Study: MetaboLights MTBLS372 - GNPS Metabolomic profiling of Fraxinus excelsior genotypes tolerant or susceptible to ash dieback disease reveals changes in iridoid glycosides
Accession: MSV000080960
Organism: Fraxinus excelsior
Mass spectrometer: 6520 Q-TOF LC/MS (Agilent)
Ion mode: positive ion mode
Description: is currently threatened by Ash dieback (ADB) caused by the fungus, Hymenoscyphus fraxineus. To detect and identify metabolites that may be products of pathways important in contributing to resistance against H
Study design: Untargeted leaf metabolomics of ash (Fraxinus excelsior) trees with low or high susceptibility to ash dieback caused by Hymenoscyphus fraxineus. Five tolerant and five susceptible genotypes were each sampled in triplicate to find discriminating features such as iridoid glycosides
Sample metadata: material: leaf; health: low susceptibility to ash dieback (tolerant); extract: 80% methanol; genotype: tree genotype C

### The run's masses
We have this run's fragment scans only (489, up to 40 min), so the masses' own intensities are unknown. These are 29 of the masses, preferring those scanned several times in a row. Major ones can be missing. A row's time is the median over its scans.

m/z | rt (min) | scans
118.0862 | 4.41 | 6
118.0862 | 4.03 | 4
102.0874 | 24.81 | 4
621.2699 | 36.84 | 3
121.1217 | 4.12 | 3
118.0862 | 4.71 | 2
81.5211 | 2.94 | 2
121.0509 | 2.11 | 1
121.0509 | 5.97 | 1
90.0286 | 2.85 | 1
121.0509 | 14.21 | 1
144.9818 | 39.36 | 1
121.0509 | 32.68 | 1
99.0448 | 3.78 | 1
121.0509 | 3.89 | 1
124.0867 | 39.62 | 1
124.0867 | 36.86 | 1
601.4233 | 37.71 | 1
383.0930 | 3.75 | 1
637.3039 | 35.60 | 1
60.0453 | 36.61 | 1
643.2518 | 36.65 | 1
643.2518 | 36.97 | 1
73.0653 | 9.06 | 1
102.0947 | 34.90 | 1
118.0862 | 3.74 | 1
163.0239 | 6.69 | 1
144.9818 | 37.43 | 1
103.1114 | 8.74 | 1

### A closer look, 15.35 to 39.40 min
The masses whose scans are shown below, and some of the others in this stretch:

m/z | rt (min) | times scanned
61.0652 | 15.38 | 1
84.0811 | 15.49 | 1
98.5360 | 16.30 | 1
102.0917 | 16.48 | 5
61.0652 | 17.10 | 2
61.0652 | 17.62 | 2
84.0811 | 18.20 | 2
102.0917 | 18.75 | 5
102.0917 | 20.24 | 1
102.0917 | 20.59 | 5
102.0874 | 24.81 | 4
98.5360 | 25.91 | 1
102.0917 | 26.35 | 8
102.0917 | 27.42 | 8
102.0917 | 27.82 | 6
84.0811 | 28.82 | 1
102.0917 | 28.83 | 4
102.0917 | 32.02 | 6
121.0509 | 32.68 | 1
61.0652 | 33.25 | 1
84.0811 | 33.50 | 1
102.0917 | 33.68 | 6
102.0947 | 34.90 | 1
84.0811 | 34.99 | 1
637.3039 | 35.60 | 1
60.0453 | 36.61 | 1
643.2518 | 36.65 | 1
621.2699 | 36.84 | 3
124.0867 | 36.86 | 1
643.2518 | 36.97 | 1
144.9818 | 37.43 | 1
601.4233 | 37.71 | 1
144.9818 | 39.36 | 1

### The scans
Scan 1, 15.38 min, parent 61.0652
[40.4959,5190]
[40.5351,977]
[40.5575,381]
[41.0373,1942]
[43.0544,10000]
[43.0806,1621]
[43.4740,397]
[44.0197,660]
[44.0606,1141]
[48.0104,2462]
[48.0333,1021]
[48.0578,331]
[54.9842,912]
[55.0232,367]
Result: Best ion formula, uncertain: C3H9O+. A better scan would help confirm this.

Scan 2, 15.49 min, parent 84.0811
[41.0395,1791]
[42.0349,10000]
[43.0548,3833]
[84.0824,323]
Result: The ion is C5H10N+.

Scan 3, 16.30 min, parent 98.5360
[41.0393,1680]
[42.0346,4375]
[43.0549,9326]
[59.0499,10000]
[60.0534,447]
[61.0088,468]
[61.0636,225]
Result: No annotation.

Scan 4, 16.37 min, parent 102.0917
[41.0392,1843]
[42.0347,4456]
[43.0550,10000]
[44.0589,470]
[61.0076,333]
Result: Best ion formula, uncertain: C5H12NO+.
Fragment ions:
41.0392: C3H5+ (loss of C2H7NO)
42.0347: C2H4N+ (loss of C3H8O)
43.0550: C3H7+ (loss of C2H5NO)

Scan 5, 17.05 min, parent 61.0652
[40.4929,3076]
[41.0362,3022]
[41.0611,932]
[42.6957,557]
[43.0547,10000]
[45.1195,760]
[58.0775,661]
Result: Likely formula C3H8O ([M+H]+, ion C3H9O+). A better scan would help confirm this.
Fragment ions:
43.0547: C3H7+ (loss of H2O)
Possible structures for C3H8O [M+H]+ (probability):
Methoxyethane, CCOC: 0.26
propan-2-ol, CC(C)O: 0.15
1-propanol, CCCO: 0.07
none of these: 0.52

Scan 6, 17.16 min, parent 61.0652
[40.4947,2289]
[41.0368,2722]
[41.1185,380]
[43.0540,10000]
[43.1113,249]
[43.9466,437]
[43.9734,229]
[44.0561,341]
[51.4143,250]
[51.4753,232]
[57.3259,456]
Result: Likely formula C3H8O ([M+H]+, ion C3H9O+). A better scan would help confirm this.
Fragment ions:
43.0540: C3H7+ (loss of H2O)
Possible structures for C3H8O [M+H]+ (probability):
Methoxyethane, CCOC: 0.26
propan-2-ol, CC(C)O: 0.15
1-propanol, CCCO: 0.07
none of these: 0.52

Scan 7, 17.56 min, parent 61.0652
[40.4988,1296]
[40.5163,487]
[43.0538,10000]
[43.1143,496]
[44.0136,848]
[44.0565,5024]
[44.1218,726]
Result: Best ion formula, uncertain: C3H9O+. A better scan would help confirm this.
Fragment ions:
43.0538: C3H7+ (loss of H2O)
Possible structures for C3H8O [M+H]+ (probability):
Methoxyethane, CCOC: 0.09
propan-2-ol, CC(C)O: 0.05
none of these: 0.86

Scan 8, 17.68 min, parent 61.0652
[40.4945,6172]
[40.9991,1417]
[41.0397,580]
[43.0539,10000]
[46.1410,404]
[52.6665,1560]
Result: Best ion formula, uncertain: C3H9O+. A better scan would help confirm this.
Fragment ions:
43.0539: C3H7+ (loss of H2O)
Possible structures for C3H8O [M+H]+ (probability):
Methoxyethane, CCOC: 0.09
propan-2-ol, CC(C)O: 0.05
none of these: 0.86

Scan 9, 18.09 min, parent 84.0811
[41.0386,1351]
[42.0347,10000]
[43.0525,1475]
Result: Likely formula C5H9N ([M+H]+, ion C5H10N+). Likely class: Organonitrogen compounds.
Fragment ions:
41.0386: C3H5+ (loss of C2H5N)
42.0347: C2H4N+ (loss of C3H6)
Possible structures for C5H9N [M+H]+ (probability):
Isovaleronitrile, CC(C)CC#N: 0.21
none of these: 0.79

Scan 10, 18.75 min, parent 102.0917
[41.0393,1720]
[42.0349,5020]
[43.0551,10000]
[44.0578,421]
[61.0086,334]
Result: Best ion formula, uncertain: C5H12NO+.
Fragment ions:
41.0393: C3H5+ (loss of C2H7NO)
43.0551: C3H7+ (loss of C2H5NO)

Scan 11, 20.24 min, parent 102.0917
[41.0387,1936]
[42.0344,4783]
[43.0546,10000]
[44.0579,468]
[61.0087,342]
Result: Best ion formula, uncertain: C5H12NO+.
Fragment ions:
41.0387: C3H5+ (loss of C2H7NO)
42.0344: C2H4N+ (loss of C3H8O)
43.0546: C3H7+ (loss of C2H5NO)

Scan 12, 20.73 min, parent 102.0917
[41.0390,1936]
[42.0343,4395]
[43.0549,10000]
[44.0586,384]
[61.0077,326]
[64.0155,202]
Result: Best ion formula, uncertain: C5H12NO+.
Fragment ions:
41.0390: C3H5+ (loss of C2H7NO)
42.0343: C2H4N+ (loss of C3H8O)
43.0549: C3H7+ (loss of C2H5NO)

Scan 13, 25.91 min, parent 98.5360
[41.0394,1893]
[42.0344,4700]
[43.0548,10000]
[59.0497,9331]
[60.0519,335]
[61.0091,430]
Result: Unknown.

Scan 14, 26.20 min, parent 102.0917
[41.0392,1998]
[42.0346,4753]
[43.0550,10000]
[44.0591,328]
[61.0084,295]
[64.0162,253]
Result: Best ion formula, uncertain: C5H12NO+.
Fragment ions:
41.0392: C3H5+ (loss of C2H7NO)
42.0346: C2H4N+ (loss of C3H8O)
43.0550: C3H7+ (loss of C2H5NO)

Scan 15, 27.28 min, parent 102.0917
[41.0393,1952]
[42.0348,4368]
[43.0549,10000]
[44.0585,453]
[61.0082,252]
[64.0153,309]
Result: Best ion formula, uncertain: C5H12NO+.
Fragment ions:
41.0393: C3H5+ (loss of C2H7NO)
42.0348: C2H4N+ (loss of C3H8O)
43.0549: C3H7+ (loss of C2H5NO)

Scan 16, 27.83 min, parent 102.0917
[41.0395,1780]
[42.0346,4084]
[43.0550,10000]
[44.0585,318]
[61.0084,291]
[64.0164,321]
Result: Best ion formula, uncertain: C5H12NO+.
Fragment ions:
41.0395: C3H5+ (loss of C2H7NO)
42.0346: C2H4N+ (loss of C3H8O)
43.0550: C3H7+ (loss of C2H5NO)

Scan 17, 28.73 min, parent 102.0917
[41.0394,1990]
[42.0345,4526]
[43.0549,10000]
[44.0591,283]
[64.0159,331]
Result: Best ion formula, uncertain: C5H12NO+.
Fragment ions:
41.0394: C3H5+ (loss of C2H7NO)
42.0345: C2H4N+ (loss of C3H8O)
43.0549: C3H7+ (loss of C2H5NO)

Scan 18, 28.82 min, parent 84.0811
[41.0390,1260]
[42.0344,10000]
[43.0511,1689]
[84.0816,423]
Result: Likely formula C5H9N ([M+H]+, ion C5H10N+).
Fragment ions:
41.0390: C3H5+ (loss of C2H5N)
42.0344: C2H4N+ (loss of C3H6)
84.0816: C5H10N+ (precursor)
Possible structures for C5H9N [M+H]+ (probability):
Isovaleronitrile, CC(C)CC#N: 0.16
none of these: 0.84

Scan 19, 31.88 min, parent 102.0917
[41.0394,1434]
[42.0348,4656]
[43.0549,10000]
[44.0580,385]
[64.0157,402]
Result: Best ion formula, uncertain: C5H12NO+.
Fragment ions:
41.0394: C3H5+ (loss of C2H7NO)
42.0348: C2H4N+ (loss of C3H8O)
43.0549: C3H7+ (loss of C2H5NO)

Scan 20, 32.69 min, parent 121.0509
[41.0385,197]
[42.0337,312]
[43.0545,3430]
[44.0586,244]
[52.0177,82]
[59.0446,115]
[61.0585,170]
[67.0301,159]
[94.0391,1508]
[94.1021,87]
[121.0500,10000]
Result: The ion is C5H5N4+.

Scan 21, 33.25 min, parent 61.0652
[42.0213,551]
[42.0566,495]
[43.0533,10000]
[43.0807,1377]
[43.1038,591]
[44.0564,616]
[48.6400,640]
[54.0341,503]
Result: Best ion formula, uncertain: C3H9O+.
Fragment ions:
43.0533: C3H7+ (loss of H2O)
Possible structures for C3H8O [M+H]+ (probability):
Methoxyethane, CCOC: 0.28
none of these: 0.72

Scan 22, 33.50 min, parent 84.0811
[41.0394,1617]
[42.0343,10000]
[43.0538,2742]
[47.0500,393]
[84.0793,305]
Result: Likely formula C5H9N ([M+H]+, ion C5H10N+).
Fragment ions:
41.0394: C3H5+ (loss of C2H5N)
42.0343: C2H4N+ (loss of C3H6)
43.0538: C3H7+ (loss of C2H3N)
Possible structures for C5H9N [M+H]+ (probability):
Isovaleronitrile, CC(C)CC#N: 0.16
none of these: 0.84

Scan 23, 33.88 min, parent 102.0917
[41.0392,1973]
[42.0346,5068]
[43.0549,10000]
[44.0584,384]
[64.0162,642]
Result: Best ion formula, uncertain: C5H12NO+.
Fragment ions:
41.0392: C3H5+ (loss of C2H7NO)
42.0346: C2H4N+ (loss of C3H8O)
43.0549: C3H7+ (loss of C2H5NO)

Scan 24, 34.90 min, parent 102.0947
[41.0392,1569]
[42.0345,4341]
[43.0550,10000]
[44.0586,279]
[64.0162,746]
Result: No annotation.

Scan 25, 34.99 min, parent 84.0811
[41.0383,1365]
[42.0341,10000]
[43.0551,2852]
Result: Likely formula C5H9N ([M+H]+, ion C5H10N+).
Fragment ions:
41.0383: C3H5+ (loss of C2H5N)
42.0341: C2H4N+ (loss of C3H6)
43.0551: C3H7+ (loss of C2H3N)
Possible structures for C5H9N [M+H]+ (probability):
Isovaleronitrile, CC(C)CC#N: 0.16
none of these: 0.84

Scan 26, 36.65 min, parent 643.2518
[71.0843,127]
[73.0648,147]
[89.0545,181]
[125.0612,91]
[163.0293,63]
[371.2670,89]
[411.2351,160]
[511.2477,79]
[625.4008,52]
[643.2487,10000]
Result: Best ion formula, uncertain: C36H36N4NaO6+. This ion alone may not settle the call.

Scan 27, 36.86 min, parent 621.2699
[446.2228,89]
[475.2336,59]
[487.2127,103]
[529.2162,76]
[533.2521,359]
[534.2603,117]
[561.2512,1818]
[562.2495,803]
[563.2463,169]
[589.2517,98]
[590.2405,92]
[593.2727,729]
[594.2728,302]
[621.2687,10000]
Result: Likely formula C36H36N4O6 ([M+H]+, ion C36H37N4O6+).
Fragment ions:
446.2228: C30H28N3O+
533.2521: C33H33N4O3+ (loss of C3H4O3)
561.2512: C34H33N4O4+ (loss of C2H4O2)
593.2727: C35H37N4O5+ (loss of CO)
621.2687: C36H37N4O6+ (precursor)

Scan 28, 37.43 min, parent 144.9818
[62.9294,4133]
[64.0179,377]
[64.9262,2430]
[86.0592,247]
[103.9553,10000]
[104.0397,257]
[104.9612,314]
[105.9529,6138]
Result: Reads as inorganic or metal-containing ion.

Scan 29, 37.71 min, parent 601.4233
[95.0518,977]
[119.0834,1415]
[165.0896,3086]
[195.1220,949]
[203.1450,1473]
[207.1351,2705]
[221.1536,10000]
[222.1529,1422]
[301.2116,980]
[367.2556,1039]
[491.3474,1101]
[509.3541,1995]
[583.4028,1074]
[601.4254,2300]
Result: Best ion formula, uncertain: C40H57O4+. The call may need more than this one scan.
Fragment ions:
165.0896: C10H13O2+
221.1536: C14H21O2+
491.3474: C33H47O3+
601.4254: C40H57O4+ (precursor)

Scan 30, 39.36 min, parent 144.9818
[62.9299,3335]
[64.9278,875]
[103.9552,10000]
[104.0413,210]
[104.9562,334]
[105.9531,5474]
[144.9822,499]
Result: Reads as inorganic or metal-containing ion.

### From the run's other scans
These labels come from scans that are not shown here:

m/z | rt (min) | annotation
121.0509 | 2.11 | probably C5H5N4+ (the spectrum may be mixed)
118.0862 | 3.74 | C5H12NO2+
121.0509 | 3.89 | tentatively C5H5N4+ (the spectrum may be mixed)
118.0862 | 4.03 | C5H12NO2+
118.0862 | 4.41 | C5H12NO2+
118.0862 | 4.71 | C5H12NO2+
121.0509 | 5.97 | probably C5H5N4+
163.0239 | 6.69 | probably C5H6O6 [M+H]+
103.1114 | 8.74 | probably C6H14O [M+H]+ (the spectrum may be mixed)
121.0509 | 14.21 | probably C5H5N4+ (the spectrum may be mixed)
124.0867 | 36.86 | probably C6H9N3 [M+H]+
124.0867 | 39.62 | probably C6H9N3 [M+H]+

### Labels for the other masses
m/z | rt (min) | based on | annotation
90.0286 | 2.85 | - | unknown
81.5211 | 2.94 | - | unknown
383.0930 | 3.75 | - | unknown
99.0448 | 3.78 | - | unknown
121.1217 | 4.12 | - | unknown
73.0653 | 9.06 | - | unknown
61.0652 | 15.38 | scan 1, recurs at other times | tentatively C3H9O+ (perhaps background, or a peak's tail)
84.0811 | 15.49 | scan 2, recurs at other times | probably C5H10N+ (perhaps background, or a peak's tail)
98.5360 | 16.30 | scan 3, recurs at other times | unknown (perhaps background, or a peak's tail)
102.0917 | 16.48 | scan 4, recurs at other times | tentatively C5H12NO+ (perhaps background, or a peak's tail)
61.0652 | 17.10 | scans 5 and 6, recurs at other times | probably C3H8O [M+H]+ (perhaps background, or a peak's tail)
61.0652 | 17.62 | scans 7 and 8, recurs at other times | tentatively C3H9O+ (perhaps background, or a peak's tail)
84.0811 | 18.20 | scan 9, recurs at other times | probably C5H9N [M+H]+ (perhaps background, or a peak's tail)
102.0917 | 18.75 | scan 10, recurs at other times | tentatively C5H12NO+ (perhaps background, or a peak's tail)
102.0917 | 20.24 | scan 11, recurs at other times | tentatively C5H12NO+ (perhaps background, or a peak's tail)
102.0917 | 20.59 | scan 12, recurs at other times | tentatively C5H12NO+ (perhaps background, or a peak's tail)
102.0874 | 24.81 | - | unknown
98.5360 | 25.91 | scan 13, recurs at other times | unknown (perhaps background, or a peak's tail)
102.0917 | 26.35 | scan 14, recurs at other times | tentatively C5H12NO+ (perhaps background, or a peak's tail)
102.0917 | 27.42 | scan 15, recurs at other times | tentatively C5H12NO+ (perhaps background, or a peak's tail)
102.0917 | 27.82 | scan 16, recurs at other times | tentatively C5H12NO+ (perhaps background, or a peak's tail)
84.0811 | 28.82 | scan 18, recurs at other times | probably C5H9N [M+H]+ (perhaps background, or a peak's tail)
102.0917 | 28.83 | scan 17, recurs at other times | tentatively C5H12NO+ (perhaps background, or a peak's tail)
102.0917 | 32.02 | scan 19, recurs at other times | tentatively C5H12NO+ (perhaps background, or a peak's tail)
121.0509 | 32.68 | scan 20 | probably C5H5N4+
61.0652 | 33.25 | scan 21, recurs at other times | tentatively C3H9O+ (perhaps background, or a peak's tail)
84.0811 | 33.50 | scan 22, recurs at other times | probably C5H9N [M+H]+ (perhaps background, or a peak's tail)
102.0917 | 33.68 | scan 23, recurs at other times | tentatively C5H12NO+ (perhaps background, or a peak's tail)
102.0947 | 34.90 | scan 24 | unknown
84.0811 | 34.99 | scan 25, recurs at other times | probably C5H9N [M+H]+ (perhaps background, or a peak's tail)
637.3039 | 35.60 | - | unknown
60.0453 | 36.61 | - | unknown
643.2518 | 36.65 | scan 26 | tentatively C36H36N4NaO6+
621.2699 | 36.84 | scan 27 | probably C36H36N4O6 [M+H]+
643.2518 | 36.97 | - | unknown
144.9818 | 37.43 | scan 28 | probably an inorganic or metal-containing ion
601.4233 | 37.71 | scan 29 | tentatively C40H57O4+
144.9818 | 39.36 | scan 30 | probably an inorganic or metal-containing ion